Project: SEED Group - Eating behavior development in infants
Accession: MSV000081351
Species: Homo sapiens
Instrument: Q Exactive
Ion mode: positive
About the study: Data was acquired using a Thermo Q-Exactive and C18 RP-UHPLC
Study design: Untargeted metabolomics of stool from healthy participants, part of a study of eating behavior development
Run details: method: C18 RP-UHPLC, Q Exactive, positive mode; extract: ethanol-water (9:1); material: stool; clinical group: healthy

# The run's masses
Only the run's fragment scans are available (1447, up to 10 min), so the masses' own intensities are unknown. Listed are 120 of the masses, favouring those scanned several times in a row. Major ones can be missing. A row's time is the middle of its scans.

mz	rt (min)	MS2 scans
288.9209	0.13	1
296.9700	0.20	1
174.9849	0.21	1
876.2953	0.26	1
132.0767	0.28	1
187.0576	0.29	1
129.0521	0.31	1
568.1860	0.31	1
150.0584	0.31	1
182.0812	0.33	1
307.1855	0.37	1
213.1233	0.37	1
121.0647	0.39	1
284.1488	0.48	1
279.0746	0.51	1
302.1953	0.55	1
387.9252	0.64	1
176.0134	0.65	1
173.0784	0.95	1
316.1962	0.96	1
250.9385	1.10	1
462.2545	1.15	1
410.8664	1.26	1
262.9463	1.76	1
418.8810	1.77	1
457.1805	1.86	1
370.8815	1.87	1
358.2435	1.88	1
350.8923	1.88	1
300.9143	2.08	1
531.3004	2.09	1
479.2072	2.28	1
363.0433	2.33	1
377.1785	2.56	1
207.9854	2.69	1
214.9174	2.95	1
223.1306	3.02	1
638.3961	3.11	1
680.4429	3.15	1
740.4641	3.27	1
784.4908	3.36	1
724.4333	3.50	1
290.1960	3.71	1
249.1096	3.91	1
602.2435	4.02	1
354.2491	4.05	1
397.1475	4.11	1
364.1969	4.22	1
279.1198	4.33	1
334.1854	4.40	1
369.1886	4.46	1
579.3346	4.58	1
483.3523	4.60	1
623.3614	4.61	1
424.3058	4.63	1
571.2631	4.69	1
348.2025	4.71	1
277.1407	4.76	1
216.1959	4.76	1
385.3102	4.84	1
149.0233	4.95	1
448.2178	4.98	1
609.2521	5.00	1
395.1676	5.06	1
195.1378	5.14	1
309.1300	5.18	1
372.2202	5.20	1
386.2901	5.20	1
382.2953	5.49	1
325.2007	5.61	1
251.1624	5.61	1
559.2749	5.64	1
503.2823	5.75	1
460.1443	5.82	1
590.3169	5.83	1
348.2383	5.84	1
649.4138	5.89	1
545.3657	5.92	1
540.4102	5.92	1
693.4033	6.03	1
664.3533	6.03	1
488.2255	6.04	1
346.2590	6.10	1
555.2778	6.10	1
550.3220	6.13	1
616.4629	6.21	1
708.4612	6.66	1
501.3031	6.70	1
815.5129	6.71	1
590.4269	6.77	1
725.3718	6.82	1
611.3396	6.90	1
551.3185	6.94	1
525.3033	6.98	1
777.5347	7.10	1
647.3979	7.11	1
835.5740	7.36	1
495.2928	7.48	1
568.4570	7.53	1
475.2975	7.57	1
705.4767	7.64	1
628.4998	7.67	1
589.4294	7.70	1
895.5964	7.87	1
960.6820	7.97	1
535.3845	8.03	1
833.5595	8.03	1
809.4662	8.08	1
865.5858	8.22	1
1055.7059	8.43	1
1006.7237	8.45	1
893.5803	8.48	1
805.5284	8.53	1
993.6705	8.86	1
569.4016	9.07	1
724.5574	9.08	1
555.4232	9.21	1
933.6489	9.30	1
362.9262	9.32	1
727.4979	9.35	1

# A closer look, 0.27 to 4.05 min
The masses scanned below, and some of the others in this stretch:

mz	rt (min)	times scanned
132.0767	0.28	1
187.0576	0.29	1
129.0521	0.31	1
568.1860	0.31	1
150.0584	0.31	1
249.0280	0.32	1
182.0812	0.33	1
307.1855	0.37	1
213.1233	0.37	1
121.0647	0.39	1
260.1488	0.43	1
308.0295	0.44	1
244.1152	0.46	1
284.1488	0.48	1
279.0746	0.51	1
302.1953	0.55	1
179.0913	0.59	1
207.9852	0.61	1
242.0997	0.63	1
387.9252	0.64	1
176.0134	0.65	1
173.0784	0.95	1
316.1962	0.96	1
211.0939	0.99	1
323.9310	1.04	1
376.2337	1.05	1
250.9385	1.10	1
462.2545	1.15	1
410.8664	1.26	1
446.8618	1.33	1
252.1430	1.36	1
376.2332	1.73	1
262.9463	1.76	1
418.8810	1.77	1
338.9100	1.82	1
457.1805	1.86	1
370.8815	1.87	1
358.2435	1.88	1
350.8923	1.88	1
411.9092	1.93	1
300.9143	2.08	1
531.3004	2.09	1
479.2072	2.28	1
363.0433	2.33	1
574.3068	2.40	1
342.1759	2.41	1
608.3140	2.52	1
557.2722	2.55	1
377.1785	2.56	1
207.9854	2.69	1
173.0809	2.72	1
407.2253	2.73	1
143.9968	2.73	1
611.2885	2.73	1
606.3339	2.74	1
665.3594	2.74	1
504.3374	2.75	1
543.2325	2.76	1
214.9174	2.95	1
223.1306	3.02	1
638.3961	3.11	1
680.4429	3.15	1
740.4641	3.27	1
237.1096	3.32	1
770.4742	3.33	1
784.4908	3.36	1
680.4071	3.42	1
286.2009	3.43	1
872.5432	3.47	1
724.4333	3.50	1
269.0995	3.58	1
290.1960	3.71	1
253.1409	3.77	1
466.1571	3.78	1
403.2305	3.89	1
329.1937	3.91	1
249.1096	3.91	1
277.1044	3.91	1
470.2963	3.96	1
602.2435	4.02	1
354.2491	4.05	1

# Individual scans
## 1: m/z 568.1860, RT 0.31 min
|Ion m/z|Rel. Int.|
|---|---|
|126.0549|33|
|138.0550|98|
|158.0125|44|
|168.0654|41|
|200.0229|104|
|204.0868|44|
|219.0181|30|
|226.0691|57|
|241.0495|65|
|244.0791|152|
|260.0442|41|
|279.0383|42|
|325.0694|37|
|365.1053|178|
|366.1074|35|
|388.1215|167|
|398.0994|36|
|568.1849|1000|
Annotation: C20H35NNaO16+; most likely C20H35NO16 as [M+Na]+. No structure assigned. Confidence 0.94.
Fragment ions: 568.1849: C20H35NNaO16+ precursor; 388.1215: C14H23NNaO10+ loss of C6H12O6; 365.1053: C12H22NaO11+; 279.0383: C12H9NO7+•; 244.0791: C8H15NNaO6+; 241.0495: C14H9O4+; 226.0691: C8H13NNaO5+; 204.0868: C8H14NO5+; 168.0654: C8H10NO3+; 138.0550: C7H8NO2+; 126.0549: C6H8NO2+

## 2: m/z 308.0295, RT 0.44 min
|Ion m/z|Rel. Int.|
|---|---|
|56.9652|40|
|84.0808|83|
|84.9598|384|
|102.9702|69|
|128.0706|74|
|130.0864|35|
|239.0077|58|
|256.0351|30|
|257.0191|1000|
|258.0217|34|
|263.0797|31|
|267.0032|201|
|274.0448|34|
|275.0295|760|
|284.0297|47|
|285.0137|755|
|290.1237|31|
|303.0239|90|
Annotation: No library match. Formula: undetermined. Low-mass fragments fit 128.0706 C6H10NO2+, 84.0808 C5H10N+.

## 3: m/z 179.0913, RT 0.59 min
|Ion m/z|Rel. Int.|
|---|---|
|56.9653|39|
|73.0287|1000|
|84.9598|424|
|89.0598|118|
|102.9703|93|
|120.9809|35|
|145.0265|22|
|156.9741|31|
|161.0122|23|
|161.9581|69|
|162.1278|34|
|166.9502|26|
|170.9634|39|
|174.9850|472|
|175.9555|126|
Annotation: C7H15O5+; most likely C7H14O5 as [M+H]+. No structure assigned. Confidence 0.99.
Fragment ions: 89.0598: C4H9O2+ loss of C3H6O3; 73.0287: C3H5O2+ loss of C4H10O3
Chance of each structure for C7H14O5 [M+H]+: 2-[2-(2-hydroxyethoxy)ethoxy]ethyl formate, O=COCCOCCOCCO (0.45); not listed (0.55)

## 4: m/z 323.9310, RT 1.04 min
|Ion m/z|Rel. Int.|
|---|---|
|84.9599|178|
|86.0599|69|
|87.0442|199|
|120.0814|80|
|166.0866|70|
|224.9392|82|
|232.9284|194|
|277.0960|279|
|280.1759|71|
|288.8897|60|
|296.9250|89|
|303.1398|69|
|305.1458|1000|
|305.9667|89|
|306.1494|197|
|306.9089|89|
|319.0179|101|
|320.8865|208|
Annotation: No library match. Formula: undetermined. Low-mass fragments fit 120.0814 C8H10N+, 87.0442 C4H7O2+, 86.0599 C4H8NO+.

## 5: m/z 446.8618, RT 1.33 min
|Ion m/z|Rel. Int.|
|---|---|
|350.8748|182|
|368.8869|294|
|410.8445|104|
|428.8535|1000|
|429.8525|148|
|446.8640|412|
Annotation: Reads as inorganic or metal-containing ion. Confidence 0.80.

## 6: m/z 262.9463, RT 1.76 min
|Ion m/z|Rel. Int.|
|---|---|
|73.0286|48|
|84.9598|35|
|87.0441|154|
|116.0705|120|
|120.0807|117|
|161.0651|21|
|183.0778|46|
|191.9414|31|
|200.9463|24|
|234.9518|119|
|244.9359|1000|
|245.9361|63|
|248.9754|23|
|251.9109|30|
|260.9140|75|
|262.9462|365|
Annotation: Reads as inorganic or metal-containing ion. Confidence 0.80.

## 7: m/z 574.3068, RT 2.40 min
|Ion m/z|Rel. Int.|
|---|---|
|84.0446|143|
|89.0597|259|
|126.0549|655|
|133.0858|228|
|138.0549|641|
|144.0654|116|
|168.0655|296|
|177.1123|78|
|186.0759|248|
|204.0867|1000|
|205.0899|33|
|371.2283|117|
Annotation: Ion formula C24H48NO14+; adduct and structure open. This ion alone may not settle the call. Confidence 0.94.
Fragment ions: 371.2283: C16H35O9+; 204.0867: C8H14NO5+; 186.0759: C8H12NO4+; 177.1123: C8H17O4+; 168.0655: C8H10NO3+; 144.0654: C6H10NO3+; 138.0549: C7H8NO2+; 126.0549: C6H8NO2+; 89.0597: C4H9O2+; 84.0446: C4H6NO+

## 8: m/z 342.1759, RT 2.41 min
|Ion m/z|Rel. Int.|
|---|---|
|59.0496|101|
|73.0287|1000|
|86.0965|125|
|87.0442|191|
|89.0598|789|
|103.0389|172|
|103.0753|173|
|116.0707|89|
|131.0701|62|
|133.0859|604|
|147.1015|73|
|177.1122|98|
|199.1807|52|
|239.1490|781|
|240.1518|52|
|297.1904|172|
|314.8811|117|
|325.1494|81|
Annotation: Ion formula C13H28NO9+; adduct and structure open. Confidence 0.98.
Fragment ions: 325.1494: C13H25O9+ loss of NH3; 239.1490: C10H23O6+ loss of C3H5NO3; 177.1122: C8H17O4+ loss of C5H11NO5; 147.1015: C7H15O3+ loss of C6H13NO6; 131.0701: C6H11O3+; 103.0753: C5H11O2+; 103.0389: C4H7O3+; 89.0598: C4H9O2+; 87.0442: C4H7O2+; 73.0287: C3H5O2+; 59.0496: C3H7O+

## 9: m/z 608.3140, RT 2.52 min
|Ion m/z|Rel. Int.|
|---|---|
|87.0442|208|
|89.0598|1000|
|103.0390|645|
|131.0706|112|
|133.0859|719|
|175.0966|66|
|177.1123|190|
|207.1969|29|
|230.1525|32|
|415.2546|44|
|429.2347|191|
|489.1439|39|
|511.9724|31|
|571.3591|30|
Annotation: C24H50NO16+; most likely C24H46O16 as [M+NH4]+. No structure assigned. Confidence 0.91.
Fragment ions: 429.2347: C18H37O11+ loss of C6H13NO5; 415.2546: C18H39O10+ loss of C6H11NO6; 177.1123: C8H17O4+; 175.0966: C8H15O4+; 131.0706: C6H11O3+; 103.0390: C4H7O3+; 89.0598: C4H9O2+; 87.0442: C4H7O2+
Chance of each structure for C24H46O16 [M+NH4]+: O=C(O)C1OC(OCCOCCOCCOCCOCCOCCOCCOCCOCCO)C(O)C(O)C1O (in silico) (0.12); not listed (0.88)

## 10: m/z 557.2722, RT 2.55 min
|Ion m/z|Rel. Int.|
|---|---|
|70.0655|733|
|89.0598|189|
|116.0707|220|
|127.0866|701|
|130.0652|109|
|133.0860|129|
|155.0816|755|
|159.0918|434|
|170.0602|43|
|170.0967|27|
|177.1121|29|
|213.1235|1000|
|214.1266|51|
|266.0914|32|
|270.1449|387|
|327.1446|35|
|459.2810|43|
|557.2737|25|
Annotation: C27H37N6O7+; most likely C27H36N6O7 as [M+H]+. No structure assigned. Confidence 0.99.
Fragment ions: 557.2737: C27H37N6O7+ precursor; 270.1449: C12H20N3O4+; 213.1235: C10H17N2O3+; 170.0602: C11H8NO+; 159.0918: C10H11N2+; 155.0816: C7H11N2O2+; 130.0652: C9H8N+; 127.0866: C6H11N2O+; 116.0707: C5H10NO2+; 70.0655: C4H8N+
Chance of each structure for C27H36N6O7 [M+H]+: CC(O)C(NC(=O)C(N)Cc1c[nH]c2ccccc12)C(=O)NCC(=O)N1CCCC1C(=O)N1CCCC1C(=O)O (in silico) (0.22); not listed (0.78)

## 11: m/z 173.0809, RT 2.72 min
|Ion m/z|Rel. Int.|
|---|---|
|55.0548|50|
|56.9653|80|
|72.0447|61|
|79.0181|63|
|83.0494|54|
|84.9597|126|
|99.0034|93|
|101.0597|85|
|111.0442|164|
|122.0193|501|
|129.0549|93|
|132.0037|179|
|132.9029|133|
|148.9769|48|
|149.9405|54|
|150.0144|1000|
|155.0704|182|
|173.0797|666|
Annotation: Ion formula C8H13O4+; adduct and structure open. This scan alone may not settle the call. Much of the strong signal is not assigned to this ion.

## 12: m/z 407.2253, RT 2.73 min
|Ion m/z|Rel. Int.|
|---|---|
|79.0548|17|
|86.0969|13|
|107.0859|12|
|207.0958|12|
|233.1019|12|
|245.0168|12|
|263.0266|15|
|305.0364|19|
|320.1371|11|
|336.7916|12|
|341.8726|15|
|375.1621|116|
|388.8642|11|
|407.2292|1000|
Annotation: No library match. Formula: undetermined. Low-mass fragments fit 107.0859 C8H11+, 86.0969 C5H12N+, 79.0548 C6H7+.

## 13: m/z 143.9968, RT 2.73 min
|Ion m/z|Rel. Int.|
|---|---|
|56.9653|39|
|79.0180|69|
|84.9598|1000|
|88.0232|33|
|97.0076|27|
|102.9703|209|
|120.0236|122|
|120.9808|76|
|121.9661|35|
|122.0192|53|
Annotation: Reads as inorganic or metal-containing ion. Confidence 0.80.

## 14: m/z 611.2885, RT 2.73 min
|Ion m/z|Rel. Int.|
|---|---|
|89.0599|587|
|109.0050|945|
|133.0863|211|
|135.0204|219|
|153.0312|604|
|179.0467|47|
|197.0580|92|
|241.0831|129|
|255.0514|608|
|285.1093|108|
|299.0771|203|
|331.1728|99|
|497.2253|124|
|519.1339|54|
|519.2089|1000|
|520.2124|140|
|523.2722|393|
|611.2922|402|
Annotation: Tentative composition C25H48NaO15+. This ion alone may not settle the call. Confidence 0.51.
Fragment ions: 611.2922: C25H48NaO15+ precursor; 523.2722: C22H44NaO12+ loss of C3H4O3; 497.2253: C21H37O13+; 331.1728: C14H28NaO7+; 299.0771: C13H15O8+; 89.0599: C4H9O2+

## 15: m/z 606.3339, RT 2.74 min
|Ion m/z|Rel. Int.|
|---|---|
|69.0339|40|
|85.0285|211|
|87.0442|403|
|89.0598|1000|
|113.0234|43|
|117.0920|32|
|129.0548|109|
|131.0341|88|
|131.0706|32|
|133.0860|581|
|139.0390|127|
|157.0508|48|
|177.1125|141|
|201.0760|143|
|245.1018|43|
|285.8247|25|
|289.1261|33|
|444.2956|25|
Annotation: Tentative composition C25H52NO15+. Confidence 0.69.
Fragment ions: 245.1018: C11H17O6+; 201.0760: C9H13O5+; 177.1125: C8H17O4+; 139.0390: C7H7O3+; 131.0341: C5H7O4+; 129.0548: C6H9O3+; 113.0234: C5H5O3+; 89.0598: C4H9O2+; 87.0442: C4H7O2+; 85.0285: C4H5O2+; 69.0339: C4H5O+

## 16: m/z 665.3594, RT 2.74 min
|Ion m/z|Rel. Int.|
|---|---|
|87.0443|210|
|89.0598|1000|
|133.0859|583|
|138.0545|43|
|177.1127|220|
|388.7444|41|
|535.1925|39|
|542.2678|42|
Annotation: C28H57O17+; most likely C28H56O17 as [M+H]+. No structure assigned. Confidence 0.87.
Fragment ions: 177.1127: C8H17O4+; 89.0598: C4H9O2+; 87.0443: C4H7O2+
Chance of each structure for C28H56O17 [M+H]+: OCCOCCOCCOCCOCCOCCOCCOCCOCCOCCOCCOC1OC(CO)C(O)C(O)C1O (in silico) (0.15); not listed (0.85)

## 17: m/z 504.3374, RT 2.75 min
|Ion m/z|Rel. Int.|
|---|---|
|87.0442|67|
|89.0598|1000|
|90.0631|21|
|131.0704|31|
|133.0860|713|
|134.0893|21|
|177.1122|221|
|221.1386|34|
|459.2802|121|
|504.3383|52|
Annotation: [M+NH4]+ of C22H46O11; best candidate, uncertain: CCOCCOCCOCCOCCOCCOCCOCCOCCOCCOCCO. Confidence 0.64.
Fragment ions: 504.3383: C22H50NO11+ precursor; 459.2802: C20H43O11+ loss of C2H7N; 177.1122: C8H17O4+; 89.0598: C4H9O2+; 87.0442: C4H7O2+
Chance of each structure for C22H46O11 [M+NH4]+: CCOCCOCCOCCOCCOCCOCCOCCOCCOCCOCCO (0.64); OCCOCCOCCOCCOCCCCOCCOCCOCCOCCOCCO (0.03); not listed (0.33)

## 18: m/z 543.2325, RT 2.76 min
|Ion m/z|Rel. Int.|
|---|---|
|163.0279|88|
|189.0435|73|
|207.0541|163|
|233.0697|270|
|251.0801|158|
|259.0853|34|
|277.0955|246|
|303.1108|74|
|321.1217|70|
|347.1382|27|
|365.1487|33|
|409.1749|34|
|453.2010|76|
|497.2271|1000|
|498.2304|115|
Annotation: Tentative composition C26H36N2NaO9+. This ion alone may not settle the call. Confidence 0.57.
Fragment ions: 497.2271: C25H34N2NaO7+ loss of CH2O2; 321.1217: C17H18N2NaO3+; 303.1108: C17H16N2NaO2+; 277.0955: C15H14N2NaO2+; 251.0801: C13H12N2NaO2+; 233.0697: C13H10N2NaO+

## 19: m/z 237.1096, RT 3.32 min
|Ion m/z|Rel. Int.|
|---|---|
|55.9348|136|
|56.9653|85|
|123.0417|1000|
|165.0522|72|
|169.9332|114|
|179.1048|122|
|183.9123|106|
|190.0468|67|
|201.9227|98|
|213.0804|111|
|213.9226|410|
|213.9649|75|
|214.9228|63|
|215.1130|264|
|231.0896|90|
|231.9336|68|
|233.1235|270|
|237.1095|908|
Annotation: Tentative composition C11H18NaO4+.

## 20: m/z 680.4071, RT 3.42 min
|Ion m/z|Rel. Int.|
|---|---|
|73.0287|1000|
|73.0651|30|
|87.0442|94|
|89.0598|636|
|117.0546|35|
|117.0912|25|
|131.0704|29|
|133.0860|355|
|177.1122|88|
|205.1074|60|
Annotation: C29H62NO16+; most likely C29H58O16 as [M+NH4]+. No structure assigned. Confidence 0.91.
Fragment ions: 205.1074: C9H17O5+; 177.1122: C8H17O4+; 89.0598: C4H9O2+; 87.0442: C4H7O2+; 73.0287: C3H5O2+
Chance of each structure for C29H58O16 [M+NH4]+: O=COCCOCCOCCOCCOCCOCCOCCOCCOCCOCCOCCOCCOCCOCCO (in silico) (0.18); O=C(O)CCOCCOCCOCCOCCOCCOCCOCCOCCOCCOCCOCCOCCOCCO (0.07); COC(=O)COCCOCCOCCOCCOCCOCCOCCOCCOCCOCCOCCOCCOCCO (0.04); not listed (0.71)

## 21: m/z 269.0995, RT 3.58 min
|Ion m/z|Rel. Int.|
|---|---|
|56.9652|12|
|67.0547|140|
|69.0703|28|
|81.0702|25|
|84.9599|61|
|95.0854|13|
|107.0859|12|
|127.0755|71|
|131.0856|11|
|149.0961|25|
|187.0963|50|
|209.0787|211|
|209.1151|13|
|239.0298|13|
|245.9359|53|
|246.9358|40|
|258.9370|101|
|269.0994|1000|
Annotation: C11H18NaO6+; most likely C11H18O6 as [M+Na]+. No structure assigned. Confidence 0.97. Likely class: Carboxylic acids and derivatives.
Fragment ions: 269.0994: C11H18NaO6+ precursor; 209.0787: C9H14NaO4+ loss of C2H4O2; 187.0963: C9H15O4+ loss of C2H3NaO2; 149.0961: C10H13O+; 131.0856: C10H11+; 127.0755: C7H11O2+ loss of C4H7NaO4; 107.0859: C8H11+ loss of C3H7NaO6; 95.0854: C7H11+ loss of C4H7NaO6; 81.0702: C6H9+ loss of C5H9NaO6; 69.0703: C5H9+; 67.0547: C5H7+
Chance of each structure for C11H18O6 [M+Na]+: [3-acetyloxy-2-(acetyloxymethyl)-2-methylpropyl] acetate, CC(=O)OCC(C)(COC(C)=O)COC(C)=O (0.10); [4-acetyloxy-3-(acetyloxymethyl)butyl] acetate, CC(=O)OCCC(COC(C)=O)COC(C)=O (0.05); not listed (0.85)

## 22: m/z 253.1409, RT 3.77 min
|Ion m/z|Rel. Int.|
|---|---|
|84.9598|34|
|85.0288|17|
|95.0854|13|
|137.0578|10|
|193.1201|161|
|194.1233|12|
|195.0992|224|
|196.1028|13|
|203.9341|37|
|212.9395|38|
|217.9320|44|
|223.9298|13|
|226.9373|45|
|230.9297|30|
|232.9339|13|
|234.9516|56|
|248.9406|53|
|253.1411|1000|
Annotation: C12H22NaO4+; most likely C12H22O4 as [M+Na]+. No structure assigned. Confidence 0.91.
Fragment ions: 253.1411: C12H22NaO4+ precursor; 195.0992: C9H16NaO3+ loss of C3H6O; 193.1201: C10H18NaO2+ loss of C2H4O2; 137.0578: C6H10NaO2+ loss of C6H12O2; 95.0854: C7H11+ loss of C5H11NaO4; 85.0288: C4H5O2+ loss of C8H17NaO2

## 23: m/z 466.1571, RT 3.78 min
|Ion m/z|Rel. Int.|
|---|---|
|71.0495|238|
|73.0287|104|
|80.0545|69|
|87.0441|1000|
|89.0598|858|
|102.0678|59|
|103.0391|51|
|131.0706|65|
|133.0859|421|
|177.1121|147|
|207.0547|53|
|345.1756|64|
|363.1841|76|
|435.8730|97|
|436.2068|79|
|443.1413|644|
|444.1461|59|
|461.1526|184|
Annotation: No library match. Formula: undetermined. Low-mass fragments fit 131.0706 C6H11O3+, 103.0391 C4H7O3+, 89.0598 C4H9O2+, 87.0441 C4H7O2+, 73.0287 C3H5O2+, 71.0495 C4H7O+. Often a marker: 89.0598 (polyethylene glycol unit); isomers are possible.

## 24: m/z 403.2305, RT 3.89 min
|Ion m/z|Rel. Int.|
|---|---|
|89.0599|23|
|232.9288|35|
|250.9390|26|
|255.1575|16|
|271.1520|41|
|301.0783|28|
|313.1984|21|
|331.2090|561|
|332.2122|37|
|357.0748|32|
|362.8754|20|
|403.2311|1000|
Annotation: C18H36NaO8+; most likely C18H36O8 as [M+Na]+. No structure assigned. Confidence 0.93. Likely class: Carboxylic acids and derivatives.
Fragment ions: 403.2311: C18H36NaO8+ precursor; 331.2090: C15H32NaO6+ loss of C3H4O2; 271.1520: C12H24NaO5+ loss of C6H12O3; 89.0599: C4H9O2+
Chance of each structure for C18H36O8 [M+Na]+: CCC(C)COCCOCCOCCOCCOCCOCCC(=O)O (0.39); CCCCCOCCOCCOCCOCCOCCOCCC(=O)O (0.21); CC(O)COC(C)COC(C)COC(C)COC(C)COCCC(=O)O (0.05); not listed (0.35)

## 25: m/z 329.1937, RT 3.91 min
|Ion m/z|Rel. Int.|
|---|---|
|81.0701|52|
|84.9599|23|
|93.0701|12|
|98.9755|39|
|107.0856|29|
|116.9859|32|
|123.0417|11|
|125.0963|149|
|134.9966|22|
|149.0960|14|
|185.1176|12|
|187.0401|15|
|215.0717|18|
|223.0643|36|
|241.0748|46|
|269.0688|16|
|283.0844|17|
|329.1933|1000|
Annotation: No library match. Formula: undetermined. Low-mass fragments fit 149.0960 C10H13O+, 125.0963 C8H13O+, 107.0856 C8H11+, 93.0701 C7H9+, 81.0701 C6H9+.

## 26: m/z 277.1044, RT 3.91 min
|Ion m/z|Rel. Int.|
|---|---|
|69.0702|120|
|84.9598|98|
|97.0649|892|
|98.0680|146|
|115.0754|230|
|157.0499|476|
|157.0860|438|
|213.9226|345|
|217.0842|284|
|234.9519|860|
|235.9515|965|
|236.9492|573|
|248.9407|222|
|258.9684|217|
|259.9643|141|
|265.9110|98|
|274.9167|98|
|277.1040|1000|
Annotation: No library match. Formula: undetermined. Neutral losses: C2H4O2 to 217.0842. Low-mass fragments fit 157.0860 C8H13O3+, 115.0754 C6H11O2+, 97.0649 C6H9O+, 69.0702 C5H9+.

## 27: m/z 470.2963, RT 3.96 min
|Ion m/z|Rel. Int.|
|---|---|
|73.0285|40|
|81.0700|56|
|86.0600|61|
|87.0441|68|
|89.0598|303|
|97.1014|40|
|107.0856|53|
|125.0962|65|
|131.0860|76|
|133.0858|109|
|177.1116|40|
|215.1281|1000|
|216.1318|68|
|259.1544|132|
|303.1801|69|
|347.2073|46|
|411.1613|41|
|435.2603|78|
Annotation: C21H44NO10+; most likely C21H40O10 as [M+NH4]+. No structure assigned. Confidence 0.93.
Fragment ions: 435.2603: C21H39O9+ loss of H2O + NH3; 215.1281: C11H19O4+; 131.0860: C10H11+; 125.0962: C8H13O+; 107.0856: C8H11+; 97.1014: C7H13+; 89.0598: C4H9O2+; 87.0441: C4H7O2+; 81.0700: C6H9+; 73.0285: C3H5O2+
Chance of each structure for C21H40O10 [M+NH4]+: O=C(O)CCCCCCCC(=O)OCCOCCOCCOCCOCCOCCO (in silico) (0.19); not listed (0.81)

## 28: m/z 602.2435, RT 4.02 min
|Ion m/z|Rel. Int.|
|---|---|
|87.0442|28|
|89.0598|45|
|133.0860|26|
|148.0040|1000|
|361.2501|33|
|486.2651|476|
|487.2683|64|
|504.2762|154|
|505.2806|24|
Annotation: taurodeoxycholic acid 3-sulfate, CC(CCC(=O)NCCS(=O)(=O)O)C1CCC2C3CCC4CC(OS(=O)(=O)O)CCC4(C)C3CC(O)C12C or a close isomer (C26H45NO9S2, [M+Na]+). Confidence 0.97. Likely class: Steroids and steroid derivatives.
Fragment ions: 504.2762: C26H43NNaO5S+ loss of H2O4S; 486.2651: C25H42O7S+•; 148.0040: C2H7NNaO3S+; 89.0598: C4H9O2+
Chance of each structure for C26H45NO9S2 [M+Na]+: taurodeoxycholic acid 3-sulfate, CC(CCC(=O)NCCS(=O)(=O)O)C1CCC2C3CCC4CC(OS(=O)(=O)O)CCC4(C)C3CC(O)C12C (0.35); Taurochenodeoxycholic acid 3-sulfate, CC(CCC(=O)NCCS(=O)(=O)O)C1CCC2C3C(O)CC4CC(OS(=O)(=O)O)CCC4(C)C3CCC12C (0.08); Taurochenodeoxycholic acid 7-sulfate, CC(CCC(=O)NCCS(=O)(=O)O)C1CCC2C3C(OS(=O)(=O)O)CC4CC(O)CCC4(C)C3CCC12C (0.05); not listed (0.52)

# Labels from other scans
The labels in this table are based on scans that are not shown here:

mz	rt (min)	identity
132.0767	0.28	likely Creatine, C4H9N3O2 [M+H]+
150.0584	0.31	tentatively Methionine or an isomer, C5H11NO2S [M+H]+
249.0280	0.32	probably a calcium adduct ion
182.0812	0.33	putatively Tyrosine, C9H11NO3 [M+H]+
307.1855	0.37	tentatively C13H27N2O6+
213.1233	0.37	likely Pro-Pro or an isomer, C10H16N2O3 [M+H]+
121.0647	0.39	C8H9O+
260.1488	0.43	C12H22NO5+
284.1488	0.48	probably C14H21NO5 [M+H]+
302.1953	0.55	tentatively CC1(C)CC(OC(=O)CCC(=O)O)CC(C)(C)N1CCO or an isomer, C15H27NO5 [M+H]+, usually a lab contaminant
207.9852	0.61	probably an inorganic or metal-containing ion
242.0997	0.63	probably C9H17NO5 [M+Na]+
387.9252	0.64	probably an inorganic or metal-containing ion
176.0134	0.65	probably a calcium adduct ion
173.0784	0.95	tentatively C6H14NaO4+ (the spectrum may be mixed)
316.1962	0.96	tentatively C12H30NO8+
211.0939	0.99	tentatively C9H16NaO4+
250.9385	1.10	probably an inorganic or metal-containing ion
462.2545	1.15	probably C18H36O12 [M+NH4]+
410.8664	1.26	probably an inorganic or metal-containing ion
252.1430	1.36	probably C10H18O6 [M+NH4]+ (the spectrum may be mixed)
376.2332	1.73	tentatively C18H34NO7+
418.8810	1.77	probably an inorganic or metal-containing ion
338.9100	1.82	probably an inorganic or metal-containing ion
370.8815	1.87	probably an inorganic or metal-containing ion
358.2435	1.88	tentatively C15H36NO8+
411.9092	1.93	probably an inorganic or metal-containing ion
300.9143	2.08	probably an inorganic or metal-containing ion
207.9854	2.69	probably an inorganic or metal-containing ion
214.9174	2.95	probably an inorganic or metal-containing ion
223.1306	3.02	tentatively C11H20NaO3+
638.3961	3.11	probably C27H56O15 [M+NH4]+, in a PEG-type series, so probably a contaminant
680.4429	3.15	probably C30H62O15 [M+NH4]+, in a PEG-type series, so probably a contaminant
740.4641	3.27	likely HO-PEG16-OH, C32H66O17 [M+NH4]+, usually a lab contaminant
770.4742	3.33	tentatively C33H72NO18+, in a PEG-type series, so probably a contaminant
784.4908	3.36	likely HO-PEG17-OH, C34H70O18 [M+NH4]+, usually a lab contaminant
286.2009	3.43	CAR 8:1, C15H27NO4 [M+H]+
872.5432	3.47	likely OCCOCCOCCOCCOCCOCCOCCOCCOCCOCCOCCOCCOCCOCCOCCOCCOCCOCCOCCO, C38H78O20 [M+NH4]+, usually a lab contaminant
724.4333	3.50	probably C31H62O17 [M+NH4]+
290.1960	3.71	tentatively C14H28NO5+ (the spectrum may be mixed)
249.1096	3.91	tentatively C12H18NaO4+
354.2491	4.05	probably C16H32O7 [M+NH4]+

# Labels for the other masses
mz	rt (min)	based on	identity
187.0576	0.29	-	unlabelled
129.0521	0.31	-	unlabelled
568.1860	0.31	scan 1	probably C20H35NO16 [M+Na]+
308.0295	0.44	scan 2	unlabelled
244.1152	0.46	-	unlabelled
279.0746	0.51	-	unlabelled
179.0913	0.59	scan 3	probably C7H14O5 [M+H]+
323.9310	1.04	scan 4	unlabelled
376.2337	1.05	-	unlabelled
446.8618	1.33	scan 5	probably an inorganic or metal-containing ion
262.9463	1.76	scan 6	probably an inorganic or metal-containing ion
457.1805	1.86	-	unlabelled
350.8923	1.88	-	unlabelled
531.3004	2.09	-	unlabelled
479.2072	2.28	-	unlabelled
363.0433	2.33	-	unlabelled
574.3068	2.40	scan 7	probably C24H48NO14+
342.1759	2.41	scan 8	C13H28NO9+
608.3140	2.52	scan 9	probably C24H46O16 [M+NH4]+
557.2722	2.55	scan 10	probably C27H36N6O7 [M+H]+
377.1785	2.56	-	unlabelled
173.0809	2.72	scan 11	probably C8H13O4+ (the spectrum may be mixed)
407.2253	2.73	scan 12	unlabelled
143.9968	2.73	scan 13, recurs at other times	probably an inorganic or metal-containing ion (perhaps background, or a peak's tail)
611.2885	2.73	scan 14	tentatively C25H48NaO15+
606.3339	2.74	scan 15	tentatively C25H52NO15+
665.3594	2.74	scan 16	probably C28H56O17 [M+H]+
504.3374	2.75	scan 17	tentatively CCOCCOCCOCCOCCOCCOCCOCCOCCOCCOCCO, C22H46O11 [M+NH4]+, usually a lab contaminant
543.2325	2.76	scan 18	tentatively C26H36N2NaO9+
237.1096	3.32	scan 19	tentatively C11H18NaO4+
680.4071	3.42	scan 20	probably C29H58O16 [M+NH4]+
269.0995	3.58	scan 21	probably C11H18O6 [M+Na]+
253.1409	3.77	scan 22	probably C12H22O4 [M+Na]+
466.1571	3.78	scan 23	unlabelled
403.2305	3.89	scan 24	probably C18H36O8 [M+Na]+
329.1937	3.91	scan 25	unlabelled
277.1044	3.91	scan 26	unlabelled
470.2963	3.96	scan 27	probably C21H40O10 [M+NH4]+
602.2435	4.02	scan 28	taurodeoxycholic acid 3-sulfate or an isomer, C26H45NO9S2 [M+Na]+